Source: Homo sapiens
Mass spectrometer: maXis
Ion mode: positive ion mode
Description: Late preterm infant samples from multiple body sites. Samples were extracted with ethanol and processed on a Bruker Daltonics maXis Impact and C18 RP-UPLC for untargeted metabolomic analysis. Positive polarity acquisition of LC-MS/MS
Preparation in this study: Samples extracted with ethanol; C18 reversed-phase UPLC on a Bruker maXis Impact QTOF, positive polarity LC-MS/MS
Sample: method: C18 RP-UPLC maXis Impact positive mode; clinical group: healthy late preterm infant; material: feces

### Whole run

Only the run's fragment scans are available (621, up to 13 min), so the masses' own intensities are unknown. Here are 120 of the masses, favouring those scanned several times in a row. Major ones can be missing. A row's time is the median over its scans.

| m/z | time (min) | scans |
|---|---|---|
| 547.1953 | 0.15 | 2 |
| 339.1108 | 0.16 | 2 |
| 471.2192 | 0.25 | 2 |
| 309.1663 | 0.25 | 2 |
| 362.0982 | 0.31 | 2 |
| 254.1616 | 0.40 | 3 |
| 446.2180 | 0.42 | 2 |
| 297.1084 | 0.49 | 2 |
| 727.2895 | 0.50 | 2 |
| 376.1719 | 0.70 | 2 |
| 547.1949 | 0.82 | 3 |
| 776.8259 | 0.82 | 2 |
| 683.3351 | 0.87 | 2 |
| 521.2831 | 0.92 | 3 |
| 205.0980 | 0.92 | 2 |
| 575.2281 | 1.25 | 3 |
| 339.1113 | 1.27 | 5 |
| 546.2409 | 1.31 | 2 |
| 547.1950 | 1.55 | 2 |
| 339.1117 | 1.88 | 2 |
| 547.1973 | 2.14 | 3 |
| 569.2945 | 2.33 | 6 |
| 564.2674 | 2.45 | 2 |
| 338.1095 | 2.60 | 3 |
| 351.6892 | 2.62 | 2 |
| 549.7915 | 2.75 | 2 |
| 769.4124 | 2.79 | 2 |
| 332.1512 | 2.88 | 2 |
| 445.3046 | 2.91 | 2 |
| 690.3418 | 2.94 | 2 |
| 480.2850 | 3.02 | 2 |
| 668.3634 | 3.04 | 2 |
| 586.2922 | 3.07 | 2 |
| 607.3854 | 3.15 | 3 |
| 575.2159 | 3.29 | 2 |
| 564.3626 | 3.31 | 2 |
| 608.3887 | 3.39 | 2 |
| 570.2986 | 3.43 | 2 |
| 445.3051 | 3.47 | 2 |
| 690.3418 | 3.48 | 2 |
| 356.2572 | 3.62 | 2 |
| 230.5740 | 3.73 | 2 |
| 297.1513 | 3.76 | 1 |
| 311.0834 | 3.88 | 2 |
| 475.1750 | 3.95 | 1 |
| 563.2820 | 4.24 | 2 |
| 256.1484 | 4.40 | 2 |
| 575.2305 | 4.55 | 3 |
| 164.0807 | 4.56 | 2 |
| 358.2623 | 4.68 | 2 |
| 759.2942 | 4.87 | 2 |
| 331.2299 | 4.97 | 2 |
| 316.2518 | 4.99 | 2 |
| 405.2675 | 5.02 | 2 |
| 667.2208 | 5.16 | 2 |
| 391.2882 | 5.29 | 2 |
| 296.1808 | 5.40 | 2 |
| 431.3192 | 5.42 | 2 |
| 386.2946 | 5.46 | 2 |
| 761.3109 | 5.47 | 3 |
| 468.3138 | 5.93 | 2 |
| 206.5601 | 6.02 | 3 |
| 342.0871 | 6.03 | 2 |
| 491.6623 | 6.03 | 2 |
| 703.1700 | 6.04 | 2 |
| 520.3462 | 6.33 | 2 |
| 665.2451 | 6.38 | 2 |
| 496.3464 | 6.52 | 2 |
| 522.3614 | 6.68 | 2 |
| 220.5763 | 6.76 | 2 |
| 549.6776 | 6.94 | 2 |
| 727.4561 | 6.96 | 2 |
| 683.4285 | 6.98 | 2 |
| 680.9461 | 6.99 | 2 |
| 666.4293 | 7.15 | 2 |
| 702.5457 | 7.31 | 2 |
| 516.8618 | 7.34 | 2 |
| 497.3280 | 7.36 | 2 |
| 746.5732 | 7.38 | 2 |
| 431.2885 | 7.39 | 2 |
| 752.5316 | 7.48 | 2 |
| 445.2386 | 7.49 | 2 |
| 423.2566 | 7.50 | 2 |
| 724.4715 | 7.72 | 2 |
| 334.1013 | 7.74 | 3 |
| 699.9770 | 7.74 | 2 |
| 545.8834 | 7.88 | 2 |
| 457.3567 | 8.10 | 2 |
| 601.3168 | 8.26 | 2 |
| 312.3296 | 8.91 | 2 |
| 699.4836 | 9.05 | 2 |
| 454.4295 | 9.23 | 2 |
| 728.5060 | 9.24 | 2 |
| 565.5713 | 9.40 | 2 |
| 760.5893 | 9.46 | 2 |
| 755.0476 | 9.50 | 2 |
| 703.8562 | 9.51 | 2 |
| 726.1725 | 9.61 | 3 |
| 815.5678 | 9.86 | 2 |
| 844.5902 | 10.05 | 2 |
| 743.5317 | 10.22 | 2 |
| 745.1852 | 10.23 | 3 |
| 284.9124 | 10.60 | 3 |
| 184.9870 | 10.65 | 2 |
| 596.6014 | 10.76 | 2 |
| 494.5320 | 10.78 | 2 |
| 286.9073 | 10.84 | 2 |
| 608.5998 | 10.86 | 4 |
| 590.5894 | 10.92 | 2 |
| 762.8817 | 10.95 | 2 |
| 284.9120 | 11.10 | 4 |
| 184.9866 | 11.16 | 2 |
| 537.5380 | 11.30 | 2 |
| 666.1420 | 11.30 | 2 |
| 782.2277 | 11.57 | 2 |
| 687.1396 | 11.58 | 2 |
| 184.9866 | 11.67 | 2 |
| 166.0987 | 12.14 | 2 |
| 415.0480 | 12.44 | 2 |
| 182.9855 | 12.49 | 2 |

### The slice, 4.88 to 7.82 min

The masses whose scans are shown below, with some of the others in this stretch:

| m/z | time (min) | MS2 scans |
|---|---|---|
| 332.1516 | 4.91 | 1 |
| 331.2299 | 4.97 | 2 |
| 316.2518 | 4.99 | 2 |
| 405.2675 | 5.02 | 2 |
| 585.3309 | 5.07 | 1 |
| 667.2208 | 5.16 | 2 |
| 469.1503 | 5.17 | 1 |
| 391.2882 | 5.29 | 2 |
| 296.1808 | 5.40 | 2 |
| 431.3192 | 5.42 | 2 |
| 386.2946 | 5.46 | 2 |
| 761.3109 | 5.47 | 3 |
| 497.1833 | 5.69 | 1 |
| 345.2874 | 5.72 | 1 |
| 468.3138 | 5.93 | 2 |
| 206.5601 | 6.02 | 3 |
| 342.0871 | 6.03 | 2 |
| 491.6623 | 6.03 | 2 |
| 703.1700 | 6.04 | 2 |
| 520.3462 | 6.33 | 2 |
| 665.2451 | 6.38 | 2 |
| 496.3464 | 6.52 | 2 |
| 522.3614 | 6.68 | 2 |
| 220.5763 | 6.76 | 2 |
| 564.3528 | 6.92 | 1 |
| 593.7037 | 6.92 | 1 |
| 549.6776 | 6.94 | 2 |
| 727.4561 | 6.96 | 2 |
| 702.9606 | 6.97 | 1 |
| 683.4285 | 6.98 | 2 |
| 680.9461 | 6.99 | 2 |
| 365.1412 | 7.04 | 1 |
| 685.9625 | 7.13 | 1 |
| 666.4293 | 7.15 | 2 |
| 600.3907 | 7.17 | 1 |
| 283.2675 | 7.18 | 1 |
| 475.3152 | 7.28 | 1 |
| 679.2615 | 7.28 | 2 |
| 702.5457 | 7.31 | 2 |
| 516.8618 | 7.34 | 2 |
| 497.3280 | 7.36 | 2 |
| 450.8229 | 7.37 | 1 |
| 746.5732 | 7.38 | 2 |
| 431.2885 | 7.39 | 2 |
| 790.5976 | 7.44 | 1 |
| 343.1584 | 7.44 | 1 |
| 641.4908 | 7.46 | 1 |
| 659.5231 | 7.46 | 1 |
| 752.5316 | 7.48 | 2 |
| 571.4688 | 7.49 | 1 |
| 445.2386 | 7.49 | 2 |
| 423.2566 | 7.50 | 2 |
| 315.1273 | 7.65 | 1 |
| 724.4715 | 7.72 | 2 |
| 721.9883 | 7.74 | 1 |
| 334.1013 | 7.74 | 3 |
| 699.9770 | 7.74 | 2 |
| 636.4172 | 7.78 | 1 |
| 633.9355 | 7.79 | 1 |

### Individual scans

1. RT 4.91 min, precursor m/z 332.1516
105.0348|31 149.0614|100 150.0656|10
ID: C18H18O5, seen as [M+NH4]+; assigned to Diethylene glycol dibenzoate, O=C(OCCOCCOC(=O)c1ccccc1)c1ccccc1. Class: Benzene and substituted derivatives.
Candidates for C18H18O5 [M+NH4]+, with the chance of each:
- Diethylene glycol dibenzoate, O=C(OCCOCCOC(=O)c1ccccc1)c1ccccc1 0.97
- other 0.03
Assigned peaks:
- 105.0348 C7H5O+ benzoyl
- 149.0614 C9H9O2+ (*CCOC(=O)c1ccccc1)

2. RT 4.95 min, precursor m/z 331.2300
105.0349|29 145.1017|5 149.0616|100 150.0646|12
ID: Best ion formula, uncertain: C21H31O3+. A better scan would help confirm this.
Assigned peaks:
- 105.0349 C7H5O+
- 145.1017 C11H13+
- 149.0616 C9H9O2+

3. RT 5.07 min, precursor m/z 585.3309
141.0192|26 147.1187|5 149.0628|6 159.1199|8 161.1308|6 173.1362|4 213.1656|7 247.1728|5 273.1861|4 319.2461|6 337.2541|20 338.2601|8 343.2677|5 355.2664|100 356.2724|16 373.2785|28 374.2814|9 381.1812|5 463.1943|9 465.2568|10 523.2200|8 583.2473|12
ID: Composition C30H49O11+; not identified further. Class: Steroids and steroid derivatives.
Candidates for C30H48O11 [M+H]+, with the chance of each:
- hyocholate 6-O-(beta-glucuronate), CC(CCC(=O)O)C1CCC2C3C(O)C(OC4OC(C(=O)O)C(O)C(O)C4O)C4CC(O)CCC4(C)C3CCC12C 0.08
- CC(CCC(=O)O)C1CCC2C3C(OC4OC(C(=O)O)C(O)C(O)C4O)C(O)C4CC(O)CCC4(C)C3CCC12C 0.06
- other 0.86
Assigned peaks:
- 141.0192 C6H5O4+
- 147.1187 C11H15+
- 159.1199 C12H15+
- 213.1656 C16H21+
- 247.1728 C16H23O2+
- 273.1861 C18H25O2+
- 319.2461 C24H31+
- 343.2677 C23H35O2+
- 355.2664 C24H35O2+
- 373.2785 C24H37O3+
- 381.1812 C16H29O10+
- 465.2568 C25H37O8+

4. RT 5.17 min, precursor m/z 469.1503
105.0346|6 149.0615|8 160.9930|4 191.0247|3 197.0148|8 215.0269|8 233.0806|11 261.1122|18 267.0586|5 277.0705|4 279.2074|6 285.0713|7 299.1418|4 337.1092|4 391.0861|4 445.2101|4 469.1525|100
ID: C23H26NaO9+; most likely C23H26O9 as [M+Na]+. No structure assigned. Class: Benzene and substituted derivatives. Another ion of the same compound would help confirm this.
Assigned peaks:
- 105.0346 C7H5O+
- 149.0615 C9H9O2+
- 469.1525 C23H26NaO9+ (precursor)

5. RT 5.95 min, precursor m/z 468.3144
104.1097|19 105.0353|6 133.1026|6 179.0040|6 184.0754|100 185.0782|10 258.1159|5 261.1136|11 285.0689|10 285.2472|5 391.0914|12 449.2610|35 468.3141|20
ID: Composition C22H47NO7P+; not identified further. Class: Glycerophospholipids.
Assigned peaks:
- 104.1097 C5H14NO+
- 105.0353 C7H5O+
- 133.1026 C10H13+
- 261.1136 C8H22O7P+
- 468.3141 C22H47NO7P+ (precursor)

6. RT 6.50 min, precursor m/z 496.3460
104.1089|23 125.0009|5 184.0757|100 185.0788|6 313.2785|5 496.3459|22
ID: Composition C24H51NO7P+; not identified further. Class: Glycerophospholipids.
Assigned peaks:
- 104.1089 C5H14NO+
- 125.0009 C2H6O4P+
- 496.3459 C24H51NO7P+ (precursor)

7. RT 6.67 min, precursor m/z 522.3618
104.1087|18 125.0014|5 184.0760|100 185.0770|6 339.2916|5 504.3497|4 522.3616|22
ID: Composition C26H53NO7P+; not identified further. Class: Glycerophospholipids.
Assigned peaks:
- 104.1087 C5H14NO+
- 125.0014 C2H6O4P+
- 339.2916 C21H39O3+
- 504.3497 C26H51NO6P+
- 522.3616 C26H53NO7P+ (precursor)

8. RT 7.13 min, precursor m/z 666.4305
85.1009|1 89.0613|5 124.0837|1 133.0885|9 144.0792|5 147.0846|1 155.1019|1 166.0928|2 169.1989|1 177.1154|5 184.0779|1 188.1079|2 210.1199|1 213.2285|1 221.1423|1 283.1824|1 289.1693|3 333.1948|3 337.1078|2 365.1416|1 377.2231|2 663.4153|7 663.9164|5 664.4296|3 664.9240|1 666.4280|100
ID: Low-mass fragments fit 89.0613 C4H9O2+, 85.1009 C6H13+. Possible markers: 89.0613 (polyethylene glycol unit).

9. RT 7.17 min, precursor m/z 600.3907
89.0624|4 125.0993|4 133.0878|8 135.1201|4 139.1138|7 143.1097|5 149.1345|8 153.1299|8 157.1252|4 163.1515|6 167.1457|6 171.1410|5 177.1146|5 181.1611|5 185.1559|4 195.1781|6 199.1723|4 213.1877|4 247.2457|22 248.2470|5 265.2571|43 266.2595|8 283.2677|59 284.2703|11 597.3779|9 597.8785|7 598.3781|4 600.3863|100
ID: Low-mass fragments fit 157.1252 C9H17O2+, 149.1345 C11H17+, 143.1097 C8H15O2+.

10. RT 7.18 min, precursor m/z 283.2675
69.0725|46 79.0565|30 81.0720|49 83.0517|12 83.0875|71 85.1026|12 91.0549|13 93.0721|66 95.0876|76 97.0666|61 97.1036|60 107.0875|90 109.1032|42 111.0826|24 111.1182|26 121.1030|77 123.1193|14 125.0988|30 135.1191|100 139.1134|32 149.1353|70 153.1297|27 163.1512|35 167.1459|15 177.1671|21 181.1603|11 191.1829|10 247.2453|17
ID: Low-mass fragments fit 125.0988 C8H13O+, 123.1193 C9H15+, 111.1182 C8H15+, 109.1032 C8H13+, 97.1036 C7H13+, 95.0876 C7H11+, 85.1026 C6H13+, 83.0875 C6H11+, 83.0517 C5H7O+, 81.0720 C6H9+, 79.0565 C6H7+.

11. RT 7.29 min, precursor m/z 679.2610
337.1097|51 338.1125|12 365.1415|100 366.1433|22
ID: Ranked ion formulas (unconfirmed): C33H43O15+, score 0.31.

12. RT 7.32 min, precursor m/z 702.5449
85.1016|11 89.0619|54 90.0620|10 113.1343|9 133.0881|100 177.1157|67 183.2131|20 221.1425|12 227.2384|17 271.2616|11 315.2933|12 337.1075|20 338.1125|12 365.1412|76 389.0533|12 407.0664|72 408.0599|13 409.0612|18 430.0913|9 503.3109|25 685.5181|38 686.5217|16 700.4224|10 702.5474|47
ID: Best ion formula, uncertain: C35H76NO12+.
Assigned peaks:
- 85.1016 C6H13+
- 89.0619 C4H9O2+
- 113.1343 C8H17+
- 133.0881 C6H13O3+
- 183.2131 C13H27+
- 227.2384 C15H31O+
- 315.2933 C19H39O3+
- 503.3109 C22H47O12+
- 685.5181 C35H73O12+
- 702.5474 C35H76NO12+ (precursor)

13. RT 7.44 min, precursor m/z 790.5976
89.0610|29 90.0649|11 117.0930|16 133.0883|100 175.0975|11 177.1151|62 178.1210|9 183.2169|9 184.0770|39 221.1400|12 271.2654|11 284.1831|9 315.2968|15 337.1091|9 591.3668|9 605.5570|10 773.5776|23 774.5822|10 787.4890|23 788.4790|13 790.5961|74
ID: Mass differences fit NH3 to 773.5776. Low-mass fragments fit 89.0610 C4H9O2+. Possible markers: 89.0610 (polyethylene glycol unit).

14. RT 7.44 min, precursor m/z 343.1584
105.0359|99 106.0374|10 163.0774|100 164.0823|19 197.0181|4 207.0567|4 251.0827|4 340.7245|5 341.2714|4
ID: [M+H]+ of C20H22O5; best candidate, uncertain: Di(propylene glycol) dibenzoate, CC(COCC(C)OC(=O)c1ccccc1)OC(=O)c1ccccc1. Class: Benzene and substituted derivatives.
Candidates for C20H22O5 [M+H]+, with the chance of each:
- Di(propylene glycol) dibenzoate, CC(COCC(C)OC(=O)c1ccccc1)OC(=O)c1ccccc1 0.60
- 2-(2-benzoyloxypropoxy)propyl benzoate, CC(COC(=O)c1ccccc1)OCC(C)OC(=O)c1ccccc1 0.11
- 3-(3-benzoyloxypropoxy)propyl benzoate, O=C(OCCCOCCCOC(=O)c1ccccc1)c1ccccc1 0.10
- 2-(1-benzoyloxypropan-2-yloxy)propyl benzoate, CC(COC(=O)c1ccccc1)OC(C)COC(=O)c1ccccc1 0.09
- other 0.10
Assigned peaks:
- 105.0359 C7H5O+
- 163.0774 C10H11O2+

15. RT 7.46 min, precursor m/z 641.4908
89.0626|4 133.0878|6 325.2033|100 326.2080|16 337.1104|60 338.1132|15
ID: Best ion formula, uncertain: C33H69O11+. A better scan would help confirm this.
Assigned peaks:
- 133.0878 C6H13O3+
- 325.2033 C18H29O5+

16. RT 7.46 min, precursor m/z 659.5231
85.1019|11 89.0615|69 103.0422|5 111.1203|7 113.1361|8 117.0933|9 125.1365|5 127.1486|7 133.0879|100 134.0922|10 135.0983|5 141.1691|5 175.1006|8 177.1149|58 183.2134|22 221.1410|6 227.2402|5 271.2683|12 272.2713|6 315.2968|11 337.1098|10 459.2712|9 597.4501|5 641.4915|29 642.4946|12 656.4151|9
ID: Low-mass fragments fit 127.1486 C9H19+, 89.0615 C4H9O2+, 85.1019 C6H13+. Possible markers: 89.0615 (polyethylene glycol unit). Ranked ion formulas (unconfirmed): C36H71N2O8+, score 0.20.

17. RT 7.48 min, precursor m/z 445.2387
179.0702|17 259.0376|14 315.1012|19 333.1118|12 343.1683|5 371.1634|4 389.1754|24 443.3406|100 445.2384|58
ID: Best ion formula, uncertain: C20H39NaO7P+. A better scan would help confirm this.

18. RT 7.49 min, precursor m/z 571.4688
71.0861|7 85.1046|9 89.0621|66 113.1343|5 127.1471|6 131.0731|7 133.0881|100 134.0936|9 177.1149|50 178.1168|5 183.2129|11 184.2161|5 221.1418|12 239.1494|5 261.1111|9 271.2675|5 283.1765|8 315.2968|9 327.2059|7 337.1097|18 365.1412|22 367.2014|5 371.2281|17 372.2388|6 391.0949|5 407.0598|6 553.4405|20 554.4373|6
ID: Low-mass fragments fit 89.0621 C4H9O2+, 71.0861 C5H11+. Possible markers: 89.0621 (polyethylene glycol unit).

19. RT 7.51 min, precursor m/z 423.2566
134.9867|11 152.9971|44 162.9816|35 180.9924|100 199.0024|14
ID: [M+H]+ of C20H39O7P; best candidate, uncertain: dibutyl 2-dibutoxyphosphorylbutanedioate, CCCCOC(=O)CC(C(=O)OCCCC)P(=O)(OCCCC)OCCCC. A better scan would help confirm this.
Candidates for C20H39O7P [M+H]+, with the chance of each:
- dibutyl 2-dibutoxyphosphorylbutanedioate, CCCCOC(=O)CC(C(=O)OCCCC)P(=O)(OCCCC)OCCCC 0.53
- other 0.47
Assigned peaks:
- 134.9867 C3H4O4P+
- 152.9971 C3H6O5P+
- 162.9816 C4H4O5P+
- 180.9924 C4H6O6P+

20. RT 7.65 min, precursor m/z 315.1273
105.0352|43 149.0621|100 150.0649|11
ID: Likely Diethylene glycol dibenzoate, O=C(OCCOCCOC(=O)c1ccccc1)c1ccccc1 or a close isomer (C18H18O5, [M+H]+).
Candidates for C18H18O5 [M+H]+, with the chance of each:
- Diethylene glycol dibenzoate, O=C(OCCOCCOC(=O)c1ccccc1)c1ccccc1 0.45
- other 0.55
Assigned peaks:
- 105.0352 C7H5O+
- 149.0621 C9H9O2+

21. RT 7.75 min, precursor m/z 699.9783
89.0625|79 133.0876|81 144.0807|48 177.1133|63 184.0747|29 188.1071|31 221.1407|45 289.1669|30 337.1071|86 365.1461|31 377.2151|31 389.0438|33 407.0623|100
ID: C18H21BrFKN5O16+ fits the precursor's mass; [M+K]+ of C18H21BrFN5O16. Structure not assigned.
Assigned peaks:
- 144.0807 C10H10N+

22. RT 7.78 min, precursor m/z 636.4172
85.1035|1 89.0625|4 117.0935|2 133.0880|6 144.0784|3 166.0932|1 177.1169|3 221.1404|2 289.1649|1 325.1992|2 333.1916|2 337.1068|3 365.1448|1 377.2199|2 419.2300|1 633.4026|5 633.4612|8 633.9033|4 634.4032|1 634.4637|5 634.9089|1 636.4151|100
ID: Best ion formula, uncertain: C28H62NO14+. The call may need more than this one scan.

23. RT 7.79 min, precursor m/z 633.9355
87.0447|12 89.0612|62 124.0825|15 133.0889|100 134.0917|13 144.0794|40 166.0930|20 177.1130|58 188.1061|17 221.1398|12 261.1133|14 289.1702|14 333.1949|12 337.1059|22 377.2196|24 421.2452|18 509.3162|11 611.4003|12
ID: Low-mass fragments fit 89.0612 C4H9O2+, 87.0447 C4H7O2+. Possible markers: 89.0612 (polyethylene glycol unit).

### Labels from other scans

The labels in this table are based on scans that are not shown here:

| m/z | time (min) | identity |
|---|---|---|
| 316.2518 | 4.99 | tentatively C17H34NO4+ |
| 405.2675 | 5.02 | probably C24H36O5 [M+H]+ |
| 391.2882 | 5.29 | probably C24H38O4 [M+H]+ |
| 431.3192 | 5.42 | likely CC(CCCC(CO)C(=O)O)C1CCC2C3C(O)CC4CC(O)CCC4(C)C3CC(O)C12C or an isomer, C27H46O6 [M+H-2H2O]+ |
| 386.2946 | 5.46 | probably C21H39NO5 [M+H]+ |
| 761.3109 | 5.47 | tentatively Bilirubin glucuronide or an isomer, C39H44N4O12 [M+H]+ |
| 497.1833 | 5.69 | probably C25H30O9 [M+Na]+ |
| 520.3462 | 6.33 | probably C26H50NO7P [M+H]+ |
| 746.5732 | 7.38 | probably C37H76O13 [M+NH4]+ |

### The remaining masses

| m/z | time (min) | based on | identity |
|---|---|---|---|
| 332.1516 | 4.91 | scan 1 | Diethylene glycol dibenzoate, C18H18O5 [M+NH4]+, usually a lab contaminant |
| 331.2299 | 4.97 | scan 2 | tentatively C21H31O3+ |
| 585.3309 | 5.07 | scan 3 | C30H49O11+ |
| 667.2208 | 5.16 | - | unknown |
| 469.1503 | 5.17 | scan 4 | probably C23H26O9 [M+Na]+ |
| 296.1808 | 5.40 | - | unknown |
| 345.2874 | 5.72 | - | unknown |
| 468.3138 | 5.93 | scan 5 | C22H47NO7P+ |
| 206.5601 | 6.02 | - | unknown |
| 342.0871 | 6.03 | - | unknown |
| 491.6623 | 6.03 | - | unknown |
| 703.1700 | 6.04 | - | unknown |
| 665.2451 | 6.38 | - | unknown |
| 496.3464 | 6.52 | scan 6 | C24H51NO7P+ |
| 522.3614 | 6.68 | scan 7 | C26H53NO7P+ |
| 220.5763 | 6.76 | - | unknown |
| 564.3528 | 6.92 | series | probably an ethoxylated polymer, one of a series 44.026 Da apart in neutral mass |
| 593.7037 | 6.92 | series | probably an ethoxylated polymer, one of a series 44.026 Da apart in neutral mass |
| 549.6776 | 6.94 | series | probably an ethoxylated polymer, one of a series 44.026 Da apart in neutral mass |
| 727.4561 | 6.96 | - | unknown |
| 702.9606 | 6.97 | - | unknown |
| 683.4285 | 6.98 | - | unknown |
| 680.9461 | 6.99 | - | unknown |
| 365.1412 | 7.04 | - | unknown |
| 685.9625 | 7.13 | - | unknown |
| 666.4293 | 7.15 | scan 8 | unknown |
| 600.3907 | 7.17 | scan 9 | unknown |
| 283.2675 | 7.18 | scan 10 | unknown |
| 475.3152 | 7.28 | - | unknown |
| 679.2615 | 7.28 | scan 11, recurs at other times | unknown (perhaps background, or a peak's tail) |
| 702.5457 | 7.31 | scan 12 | tentatively C35H76NO12+ |
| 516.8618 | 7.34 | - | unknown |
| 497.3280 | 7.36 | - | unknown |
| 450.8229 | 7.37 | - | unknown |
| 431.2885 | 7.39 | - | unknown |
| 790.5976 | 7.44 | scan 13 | unknown |
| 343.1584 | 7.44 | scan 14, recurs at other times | tentatively Di(propylene glycol) dibenzoate, C20H22O5 [M+H]+, usually a lab contaminant (perhaps background, or a peak's tail) |
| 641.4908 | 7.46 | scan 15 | tentatively C33H69O11+ |
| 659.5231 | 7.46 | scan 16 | unknown |
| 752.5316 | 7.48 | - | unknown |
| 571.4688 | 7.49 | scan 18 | unknown |
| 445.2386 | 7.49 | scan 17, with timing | probably [M+Na]+ of the molecule that gives 423.2566 (tentatively dibutyl 2-dibutoxyphosphorylbutanedioate), usually a lab contaminant |
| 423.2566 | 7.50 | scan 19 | tentatively dibutyl 2-dibutoxyphosphorylbutanedioate, C20H39O7P [M+H]+, usually a lab contaminant |
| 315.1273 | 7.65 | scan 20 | likely Diethylene glycol dibenzoate or an isomer, C18H18O5 [M+H]+, usually a lab contaminant |
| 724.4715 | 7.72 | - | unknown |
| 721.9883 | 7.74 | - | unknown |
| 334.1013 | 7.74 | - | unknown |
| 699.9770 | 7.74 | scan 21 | probably C18H21BrFN5O16 [M+K]+ |
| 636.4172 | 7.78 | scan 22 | tentatively C28H62NO14+ |
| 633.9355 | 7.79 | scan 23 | unknown |

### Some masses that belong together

- At 7.50 min, 2 masses probably come from one molecule, tentatively dibutyl 2-dibutoxyphosphorylbutanedioate (C20H39O7P), usually a lab contaminant: 423.2566 [M+H]+ and 445.2386 [M+Na]+.